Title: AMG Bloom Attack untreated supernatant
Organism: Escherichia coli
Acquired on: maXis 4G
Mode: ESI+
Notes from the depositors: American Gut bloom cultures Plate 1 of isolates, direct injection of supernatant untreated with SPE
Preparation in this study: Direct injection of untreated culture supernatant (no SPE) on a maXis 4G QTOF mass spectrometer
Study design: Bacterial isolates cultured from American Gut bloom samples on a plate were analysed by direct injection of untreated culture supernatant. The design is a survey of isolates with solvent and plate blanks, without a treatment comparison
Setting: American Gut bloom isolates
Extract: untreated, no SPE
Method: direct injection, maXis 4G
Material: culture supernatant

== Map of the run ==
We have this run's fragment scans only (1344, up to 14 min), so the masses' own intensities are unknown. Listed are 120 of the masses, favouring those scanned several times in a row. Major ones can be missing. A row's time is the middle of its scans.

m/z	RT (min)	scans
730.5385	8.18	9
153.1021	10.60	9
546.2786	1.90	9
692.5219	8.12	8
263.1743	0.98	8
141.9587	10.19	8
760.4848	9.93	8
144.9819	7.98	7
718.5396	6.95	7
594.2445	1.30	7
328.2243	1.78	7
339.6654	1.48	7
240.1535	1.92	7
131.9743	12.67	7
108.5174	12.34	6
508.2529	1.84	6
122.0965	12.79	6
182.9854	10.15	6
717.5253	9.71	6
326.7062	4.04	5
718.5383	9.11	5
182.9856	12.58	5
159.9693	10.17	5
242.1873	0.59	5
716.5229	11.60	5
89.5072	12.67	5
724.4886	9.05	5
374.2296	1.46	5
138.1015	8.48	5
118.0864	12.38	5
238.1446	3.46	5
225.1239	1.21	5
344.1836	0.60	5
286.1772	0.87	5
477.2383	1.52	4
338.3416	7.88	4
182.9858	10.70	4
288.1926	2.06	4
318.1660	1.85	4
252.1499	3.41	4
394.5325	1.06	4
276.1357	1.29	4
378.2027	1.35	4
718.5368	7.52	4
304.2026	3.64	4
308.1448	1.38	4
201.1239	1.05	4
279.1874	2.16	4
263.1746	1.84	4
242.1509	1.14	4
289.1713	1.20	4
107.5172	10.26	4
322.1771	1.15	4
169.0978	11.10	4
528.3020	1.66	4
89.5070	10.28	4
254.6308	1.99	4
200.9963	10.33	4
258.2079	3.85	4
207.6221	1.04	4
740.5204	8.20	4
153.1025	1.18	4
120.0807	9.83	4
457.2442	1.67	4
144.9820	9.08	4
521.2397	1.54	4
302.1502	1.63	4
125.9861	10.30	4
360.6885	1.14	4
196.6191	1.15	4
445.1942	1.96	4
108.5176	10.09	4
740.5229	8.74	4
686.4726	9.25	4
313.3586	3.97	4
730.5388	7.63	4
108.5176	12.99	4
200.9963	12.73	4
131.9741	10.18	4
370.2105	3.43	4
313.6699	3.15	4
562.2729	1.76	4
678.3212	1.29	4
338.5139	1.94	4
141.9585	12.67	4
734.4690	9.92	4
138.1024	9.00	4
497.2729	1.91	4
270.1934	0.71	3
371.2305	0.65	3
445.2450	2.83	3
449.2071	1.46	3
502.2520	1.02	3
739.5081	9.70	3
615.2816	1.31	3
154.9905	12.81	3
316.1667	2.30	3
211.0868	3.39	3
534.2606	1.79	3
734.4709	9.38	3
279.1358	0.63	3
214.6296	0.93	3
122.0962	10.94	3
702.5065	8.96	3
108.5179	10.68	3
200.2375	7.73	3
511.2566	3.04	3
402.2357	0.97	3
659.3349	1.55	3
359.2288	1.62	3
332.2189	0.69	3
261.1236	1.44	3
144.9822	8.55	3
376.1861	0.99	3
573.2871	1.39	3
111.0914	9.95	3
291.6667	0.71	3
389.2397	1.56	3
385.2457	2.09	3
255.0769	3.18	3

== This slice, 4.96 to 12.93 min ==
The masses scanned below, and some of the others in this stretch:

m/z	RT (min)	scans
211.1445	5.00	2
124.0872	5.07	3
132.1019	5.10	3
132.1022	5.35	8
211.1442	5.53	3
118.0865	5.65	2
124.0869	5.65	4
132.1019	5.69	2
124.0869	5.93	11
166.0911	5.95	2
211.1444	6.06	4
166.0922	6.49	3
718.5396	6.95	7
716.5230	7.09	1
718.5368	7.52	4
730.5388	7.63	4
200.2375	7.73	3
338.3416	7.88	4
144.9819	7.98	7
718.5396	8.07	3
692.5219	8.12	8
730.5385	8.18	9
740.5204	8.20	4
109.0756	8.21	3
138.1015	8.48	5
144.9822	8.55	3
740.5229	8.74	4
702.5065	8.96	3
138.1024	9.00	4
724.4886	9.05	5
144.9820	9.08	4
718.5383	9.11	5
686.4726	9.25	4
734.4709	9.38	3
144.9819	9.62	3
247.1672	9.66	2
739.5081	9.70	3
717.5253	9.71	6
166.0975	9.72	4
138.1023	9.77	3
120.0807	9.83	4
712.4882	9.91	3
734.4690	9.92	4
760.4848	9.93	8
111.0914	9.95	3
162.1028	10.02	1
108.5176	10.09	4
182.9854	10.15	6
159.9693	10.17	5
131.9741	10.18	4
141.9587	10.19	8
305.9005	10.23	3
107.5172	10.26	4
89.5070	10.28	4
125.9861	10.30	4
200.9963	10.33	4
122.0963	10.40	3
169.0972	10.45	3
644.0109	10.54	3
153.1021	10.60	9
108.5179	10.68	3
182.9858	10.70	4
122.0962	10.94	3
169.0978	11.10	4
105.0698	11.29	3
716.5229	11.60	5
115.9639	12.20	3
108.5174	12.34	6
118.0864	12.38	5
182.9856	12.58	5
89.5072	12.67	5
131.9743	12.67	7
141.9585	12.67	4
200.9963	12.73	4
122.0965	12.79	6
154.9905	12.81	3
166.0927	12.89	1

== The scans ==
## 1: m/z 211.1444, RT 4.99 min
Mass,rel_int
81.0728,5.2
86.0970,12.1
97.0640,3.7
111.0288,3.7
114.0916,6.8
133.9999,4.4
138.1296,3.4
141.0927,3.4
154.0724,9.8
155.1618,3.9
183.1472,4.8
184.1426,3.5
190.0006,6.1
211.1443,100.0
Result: Assigned ions: 114.0916 C6H12NO+, 97.0640 C6H9O+, 86.0970 C5H12N+. [M+H]+ of C11H18N2O2; a weak lead is Cyclo(proline-leucine), CC(C)CC1NC(=O)C2CCCN2C1=O or something close to it.

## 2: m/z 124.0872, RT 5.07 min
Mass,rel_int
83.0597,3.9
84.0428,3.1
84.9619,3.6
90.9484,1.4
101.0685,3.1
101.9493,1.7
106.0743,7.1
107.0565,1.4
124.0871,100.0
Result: The ion is C6H10N3+. A better scan would help confirm this.

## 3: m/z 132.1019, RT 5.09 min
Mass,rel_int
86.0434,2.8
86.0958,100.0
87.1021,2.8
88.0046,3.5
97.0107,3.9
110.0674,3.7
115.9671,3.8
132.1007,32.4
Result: Ion C6H14NO2+, likely [M+H]+ of C6H13NO2; structure open.
Structure candidates for C6H13NO2 [M+H]+, most likely first: Leucine, CC(C)CC(N)C(=O)O, p=0.35; Isoleucine, CCC(C)C(N)C(=O)O, p=0.05; none of these, p=0.60

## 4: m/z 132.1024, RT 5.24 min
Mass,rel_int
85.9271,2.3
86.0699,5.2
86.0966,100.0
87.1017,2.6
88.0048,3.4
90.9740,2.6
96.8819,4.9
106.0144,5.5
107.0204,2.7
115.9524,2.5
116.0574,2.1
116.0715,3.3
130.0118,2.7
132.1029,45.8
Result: Precursor loses CH2O2 to 86.0966. Ion C6H14NO2+, likely [M+H]+ of C6H13NO2; structure open. A better scan would help confirm this.
Structure candidates for C6H13NO2 [M+H]+, most likely first: 2-(propylamino)propanoic acid, CCCNC(C)C(=O)O, p=0.09; Leucine, CC(C)CC(N)C(=O)O, p=0.08; none of these, p=0.83

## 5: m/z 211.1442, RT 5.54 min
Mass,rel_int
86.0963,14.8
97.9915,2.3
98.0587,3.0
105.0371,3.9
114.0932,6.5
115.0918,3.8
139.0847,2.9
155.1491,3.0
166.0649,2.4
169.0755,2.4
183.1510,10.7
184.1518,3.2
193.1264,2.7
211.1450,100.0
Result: Ion C11H19N2O2+, likely [M+H]+ of C11H18N2O2; structure open.

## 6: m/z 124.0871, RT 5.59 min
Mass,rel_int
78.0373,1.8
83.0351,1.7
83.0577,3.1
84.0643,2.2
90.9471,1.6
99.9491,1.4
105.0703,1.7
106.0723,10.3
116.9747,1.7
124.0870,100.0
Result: The ion is C6H10N3+. A better scan would help confirm this.

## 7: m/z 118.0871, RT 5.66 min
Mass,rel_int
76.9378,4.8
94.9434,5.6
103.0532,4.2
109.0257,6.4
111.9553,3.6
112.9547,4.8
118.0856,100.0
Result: Best ion formula, uncertain: C5H12NO2+. The call may need more than this one scan.

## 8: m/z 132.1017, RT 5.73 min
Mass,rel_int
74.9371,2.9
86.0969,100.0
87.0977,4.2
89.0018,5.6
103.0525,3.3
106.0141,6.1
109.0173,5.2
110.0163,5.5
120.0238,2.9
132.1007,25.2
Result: Precursor loses CH2O2 to 86.0969. [M+H]+ of C6H13NO2; a weak lead is Leucine, CC(C)CC(N)C(=O)O or something close to it. Likely class: Carboxylic acids and derivatives. A better scan would help confirm this.

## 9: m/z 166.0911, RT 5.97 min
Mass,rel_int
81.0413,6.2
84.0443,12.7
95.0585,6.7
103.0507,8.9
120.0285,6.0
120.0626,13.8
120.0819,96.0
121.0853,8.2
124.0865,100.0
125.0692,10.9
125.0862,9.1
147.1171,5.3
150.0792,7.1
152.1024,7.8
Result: Unassigned.

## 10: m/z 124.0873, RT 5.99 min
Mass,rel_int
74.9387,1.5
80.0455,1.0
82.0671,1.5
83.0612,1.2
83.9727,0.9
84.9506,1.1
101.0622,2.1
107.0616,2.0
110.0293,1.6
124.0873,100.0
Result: Precursor loses NH3 to 107.0616. The ion is C6H10N3+.

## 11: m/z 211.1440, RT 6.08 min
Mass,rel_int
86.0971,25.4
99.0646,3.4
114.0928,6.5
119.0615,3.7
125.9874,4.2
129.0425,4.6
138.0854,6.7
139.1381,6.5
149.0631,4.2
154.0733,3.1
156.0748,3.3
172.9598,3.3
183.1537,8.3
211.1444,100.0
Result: Ion C11H19N2O2+, likely [M+H]+ of C11H18N2O2; structure open.

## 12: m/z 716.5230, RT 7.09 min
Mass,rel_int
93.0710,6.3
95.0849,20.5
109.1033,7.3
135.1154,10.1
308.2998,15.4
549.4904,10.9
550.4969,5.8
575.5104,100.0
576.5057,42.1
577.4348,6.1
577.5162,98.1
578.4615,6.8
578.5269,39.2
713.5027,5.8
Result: The ion is C39H75NO8P+. Likely class: Glycerophospholipids. A better scan would help confirm this.

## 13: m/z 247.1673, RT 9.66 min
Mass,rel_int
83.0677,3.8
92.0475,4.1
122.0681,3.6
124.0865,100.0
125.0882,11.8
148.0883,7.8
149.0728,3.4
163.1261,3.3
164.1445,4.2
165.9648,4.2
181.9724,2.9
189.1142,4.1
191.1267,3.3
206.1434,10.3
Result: Best ion formula, uncertain: C12H19N6+. A better scan would help confirm this.

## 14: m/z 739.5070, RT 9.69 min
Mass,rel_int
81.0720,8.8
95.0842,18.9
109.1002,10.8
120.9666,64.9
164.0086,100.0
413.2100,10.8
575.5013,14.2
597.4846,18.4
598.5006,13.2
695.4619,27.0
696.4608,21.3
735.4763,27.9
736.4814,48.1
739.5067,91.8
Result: Best ion formula, uncertain: C39H74NNaO8P+. The selected precursor is its M+1 isotope peak.

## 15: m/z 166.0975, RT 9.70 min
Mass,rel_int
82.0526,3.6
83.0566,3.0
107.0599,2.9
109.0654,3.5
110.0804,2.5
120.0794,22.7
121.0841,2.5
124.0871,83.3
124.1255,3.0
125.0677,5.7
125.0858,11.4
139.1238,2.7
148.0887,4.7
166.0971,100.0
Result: Precursor loses C2H2O to 124.0871. Ion C8H12N3O+, likely [M+H]+ of C8H11N3O; structure open. A better scan would help confirm this.
Structure candidates for C8H11N3O [M+H]+, most likely first: N-(2,5-dimethylpyrimidin-4-yl)acetamide, CC(=O)Nc1nc(C)ncc1C (in silico), p=0.07; N-(4,6-dimethylpyrimidin-2-yl)acetamide, CC(=O)Nc1nc(C)cc(C)n1, p=0.03; none of these, p=0.90

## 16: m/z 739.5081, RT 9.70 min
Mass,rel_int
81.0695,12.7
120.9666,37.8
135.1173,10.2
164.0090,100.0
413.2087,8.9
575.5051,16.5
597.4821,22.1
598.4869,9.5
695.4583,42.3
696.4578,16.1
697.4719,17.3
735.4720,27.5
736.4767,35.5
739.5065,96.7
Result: A weak lead: PE 34:2, C39H74NO8P, [M+Na]+. The selected precursor is its M+1 isotope peak.

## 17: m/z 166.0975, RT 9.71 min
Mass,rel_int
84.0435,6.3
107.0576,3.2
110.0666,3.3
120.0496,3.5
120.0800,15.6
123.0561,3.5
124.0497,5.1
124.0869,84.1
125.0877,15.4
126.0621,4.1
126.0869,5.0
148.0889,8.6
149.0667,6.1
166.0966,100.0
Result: Precursor loses C2H2O to 124.0869. Ion C8H12N3O+, likely [M+H]+ of C8H11N3O; structure open. A better scan would help confirm this.
Structure candidates for C8H11N3O [M+H]+, most likely first: N-(2,5-dimethylpyrimidin-4-yl)acetamide, CC(=O)Nc1nc(C)ncc1C (in silico), p=0.08; CC(=O)Nc1cnc(C)nc1C (in silico), p=0.04; CC(=O)Nc1nc(C)cnc1C (in silico), p=0.03; none of these, p=0.85

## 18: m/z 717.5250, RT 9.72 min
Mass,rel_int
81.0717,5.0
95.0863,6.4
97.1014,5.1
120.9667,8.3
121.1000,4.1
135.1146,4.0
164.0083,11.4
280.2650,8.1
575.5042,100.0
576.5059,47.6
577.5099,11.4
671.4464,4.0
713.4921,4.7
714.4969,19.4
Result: By mass alone: 97.1014 C7H13+, 95.0863 C7H11+.

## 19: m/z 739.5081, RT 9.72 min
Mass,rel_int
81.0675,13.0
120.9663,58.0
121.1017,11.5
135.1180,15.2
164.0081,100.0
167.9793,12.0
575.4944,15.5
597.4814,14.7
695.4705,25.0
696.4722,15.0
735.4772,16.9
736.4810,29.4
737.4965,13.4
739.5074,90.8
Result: By mass alone: 121.1017 C9H13+.

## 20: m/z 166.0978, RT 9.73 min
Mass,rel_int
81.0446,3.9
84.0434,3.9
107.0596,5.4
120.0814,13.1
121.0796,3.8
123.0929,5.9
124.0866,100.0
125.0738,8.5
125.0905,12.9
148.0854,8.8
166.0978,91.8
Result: Precursor loses C2H2O to 124.0866. Ion C8H12N3O+, likely [M+H]+ of C8H11N3O; structure open.

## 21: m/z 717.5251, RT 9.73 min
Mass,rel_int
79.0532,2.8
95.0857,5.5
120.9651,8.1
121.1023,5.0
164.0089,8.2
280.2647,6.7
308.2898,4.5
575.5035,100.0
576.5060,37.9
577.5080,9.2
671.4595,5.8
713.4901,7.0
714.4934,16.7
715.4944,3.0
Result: By mass alone: 121.1023 C9H13+, 95.0857 C7H11+.

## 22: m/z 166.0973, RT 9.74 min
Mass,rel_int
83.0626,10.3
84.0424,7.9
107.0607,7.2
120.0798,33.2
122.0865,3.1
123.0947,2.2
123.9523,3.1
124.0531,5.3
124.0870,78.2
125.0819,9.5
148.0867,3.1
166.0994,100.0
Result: Precursor loses C2H2O to 124.0870. Tentative formulas, best first: C8H12N3O+ 0.73. The first would be C8H11N3O as [M+H]+. If C8H12N3O+: fragments: 124.0870 C6H10N3+, 107.0607 C6H7N2+.

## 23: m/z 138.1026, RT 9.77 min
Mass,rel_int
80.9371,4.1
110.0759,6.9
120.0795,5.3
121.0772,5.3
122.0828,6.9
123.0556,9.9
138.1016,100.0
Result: Best ion formula, uncertain: C7H12N3+. A better scan would help confirm this.

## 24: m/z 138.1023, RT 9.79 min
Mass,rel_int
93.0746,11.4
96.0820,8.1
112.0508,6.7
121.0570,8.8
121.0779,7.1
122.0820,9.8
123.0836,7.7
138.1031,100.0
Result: Best ion formula, uncertain: C7H12N3+.

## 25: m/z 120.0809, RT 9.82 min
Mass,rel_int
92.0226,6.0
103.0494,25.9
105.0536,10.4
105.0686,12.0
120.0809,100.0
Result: The ion is C8H10N+.

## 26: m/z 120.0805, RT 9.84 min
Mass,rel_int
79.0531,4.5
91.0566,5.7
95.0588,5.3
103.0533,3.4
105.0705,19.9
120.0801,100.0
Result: Precursor loses NH3 to 103.0533. The ion is C8H10N+. A better scan would help confirm this.

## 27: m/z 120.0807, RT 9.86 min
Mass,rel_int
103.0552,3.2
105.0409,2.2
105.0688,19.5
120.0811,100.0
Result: The ion is C8H10N+. A better scan would help confirm this.

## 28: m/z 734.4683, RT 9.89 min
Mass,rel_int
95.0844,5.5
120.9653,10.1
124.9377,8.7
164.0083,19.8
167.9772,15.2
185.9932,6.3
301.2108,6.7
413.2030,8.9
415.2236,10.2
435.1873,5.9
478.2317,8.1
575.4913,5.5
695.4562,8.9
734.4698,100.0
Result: Unknown.

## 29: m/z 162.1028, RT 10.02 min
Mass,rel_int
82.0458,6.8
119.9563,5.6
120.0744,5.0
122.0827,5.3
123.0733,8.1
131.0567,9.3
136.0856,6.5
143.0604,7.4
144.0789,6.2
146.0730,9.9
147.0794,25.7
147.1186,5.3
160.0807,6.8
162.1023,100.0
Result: Best ion formula, uncertain: C9H12N3+.

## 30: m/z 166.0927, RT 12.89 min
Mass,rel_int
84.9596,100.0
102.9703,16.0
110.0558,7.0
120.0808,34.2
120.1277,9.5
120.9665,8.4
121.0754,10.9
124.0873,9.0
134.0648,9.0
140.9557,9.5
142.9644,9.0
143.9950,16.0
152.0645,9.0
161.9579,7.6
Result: Unassigned.

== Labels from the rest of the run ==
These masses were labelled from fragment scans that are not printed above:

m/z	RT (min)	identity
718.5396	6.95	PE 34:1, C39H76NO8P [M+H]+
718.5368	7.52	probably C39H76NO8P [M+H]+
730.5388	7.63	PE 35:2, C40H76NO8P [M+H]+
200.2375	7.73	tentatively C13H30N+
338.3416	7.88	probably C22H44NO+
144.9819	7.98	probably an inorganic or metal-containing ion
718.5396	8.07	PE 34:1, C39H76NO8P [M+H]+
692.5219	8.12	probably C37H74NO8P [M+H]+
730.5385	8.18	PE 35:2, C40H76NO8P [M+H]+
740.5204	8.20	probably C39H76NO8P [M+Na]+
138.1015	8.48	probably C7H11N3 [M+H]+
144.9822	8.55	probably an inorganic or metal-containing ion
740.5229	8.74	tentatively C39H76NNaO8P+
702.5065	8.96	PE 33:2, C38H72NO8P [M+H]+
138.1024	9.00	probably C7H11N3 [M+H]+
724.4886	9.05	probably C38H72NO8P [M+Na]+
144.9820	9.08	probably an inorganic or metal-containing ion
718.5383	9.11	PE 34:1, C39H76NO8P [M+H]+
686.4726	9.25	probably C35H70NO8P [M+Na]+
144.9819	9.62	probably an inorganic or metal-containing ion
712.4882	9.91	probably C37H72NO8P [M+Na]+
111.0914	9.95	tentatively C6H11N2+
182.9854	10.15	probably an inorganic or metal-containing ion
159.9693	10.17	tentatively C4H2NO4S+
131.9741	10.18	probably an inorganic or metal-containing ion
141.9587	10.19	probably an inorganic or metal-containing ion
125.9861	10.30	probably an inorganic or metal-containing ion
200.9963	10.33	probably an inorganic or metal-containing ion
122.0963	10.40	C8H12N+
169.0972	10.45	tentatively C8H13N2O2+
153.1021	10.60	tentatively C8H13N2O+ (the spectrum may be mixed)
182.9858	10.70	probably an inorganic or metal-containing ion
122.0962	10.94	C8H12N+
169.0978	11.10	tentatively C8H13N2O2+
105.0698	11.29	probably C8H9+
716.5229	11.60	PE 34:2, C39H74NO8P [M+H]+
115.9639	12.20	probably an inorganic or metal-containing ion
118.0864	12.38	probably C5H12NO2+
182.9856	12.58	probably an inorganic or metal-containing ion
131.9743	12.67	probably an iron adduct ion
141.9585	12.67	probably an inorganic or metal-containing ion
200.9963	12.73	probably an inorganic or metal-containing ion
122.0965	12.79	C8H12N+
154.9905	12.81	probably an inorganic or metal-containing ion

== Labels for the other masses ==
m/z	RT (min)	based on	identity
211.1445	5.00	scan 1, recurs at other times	tentatively Cyclo(proline-leucine) or an isomer, C11H18N2O2 [M+H]+ (perhaps background, or a peak's tail)
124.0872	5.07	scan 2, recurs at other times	probably C6H10N3+ (perhaps background, or a peak's tail)
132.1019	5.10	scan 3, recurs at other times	probably C6H13NO2 [M+H]+ (perhaps background, or a peak's tail)
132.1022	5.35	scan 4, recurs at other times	probably C6H13NO2 [M+H]+ (perhaps background, or a peak's tail)
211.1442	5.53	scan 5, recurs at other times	probably C11H18N2O2 [M+H]+ (perhaps background, or a peak's tail)
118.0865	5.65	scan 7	tentatively C5H12NO2+
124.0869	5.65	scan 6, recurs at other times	probably C6H10N3+ (perhaps background, or a peak's tail)
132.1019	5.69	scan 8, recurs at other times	tentatively Leucine or an isomer, C6H13NO2 [M+H]+ (perhaps background, or a peak's tail)
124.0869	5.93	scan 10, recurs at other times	probably C6H10N3+ (perhaps background, or a peak's tail)
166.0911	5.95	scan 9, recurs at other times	not assigned (perhaps background, or a peak's tail)
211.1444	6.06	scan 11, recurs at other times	probably C11H18N2O2 [M+H]+ (perhaps background, or a peak's tail)
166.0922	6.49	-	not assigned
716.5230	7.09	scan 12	probably C39H75NO8P+
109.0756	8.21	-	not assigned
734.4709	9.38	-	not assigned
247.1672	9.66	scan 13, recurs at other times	tentatively C12H19N6+ (perhaps background, or a peak's tail)
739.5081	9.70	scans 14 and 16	perhaps an isotope peak of C39H74NNaO8P+
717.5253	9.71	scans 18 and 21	not assigned
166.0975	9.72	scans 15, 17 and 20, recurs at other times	probably C8H11N3O [M+H]+ (perhaps background, or a peak's tail)
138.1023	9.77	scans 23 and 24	tentatively C7H12N3+
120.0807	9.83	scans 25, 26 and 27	probably C8H10N+
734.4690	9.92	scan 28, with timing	probably [M+2Na-H]+ of the molecule that gives 712.4882 (C37H72NO8P)
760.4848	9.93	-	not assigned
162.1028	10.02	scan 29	tentatively C9H12N3+
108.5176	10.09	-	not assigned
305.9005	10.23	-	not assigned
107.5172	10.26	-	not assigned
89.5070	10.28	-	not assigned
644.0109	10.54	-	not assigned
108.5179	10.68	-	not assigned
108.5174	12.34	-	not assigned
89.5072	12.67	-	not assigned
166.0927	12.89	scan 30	not assigned

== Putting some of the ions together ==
- At 9.91 min, 2 masses probably come from one molecule, C37H72NO8P: 712.4882 [M+Na]+ and 734.4690 [M+2Na-H]+.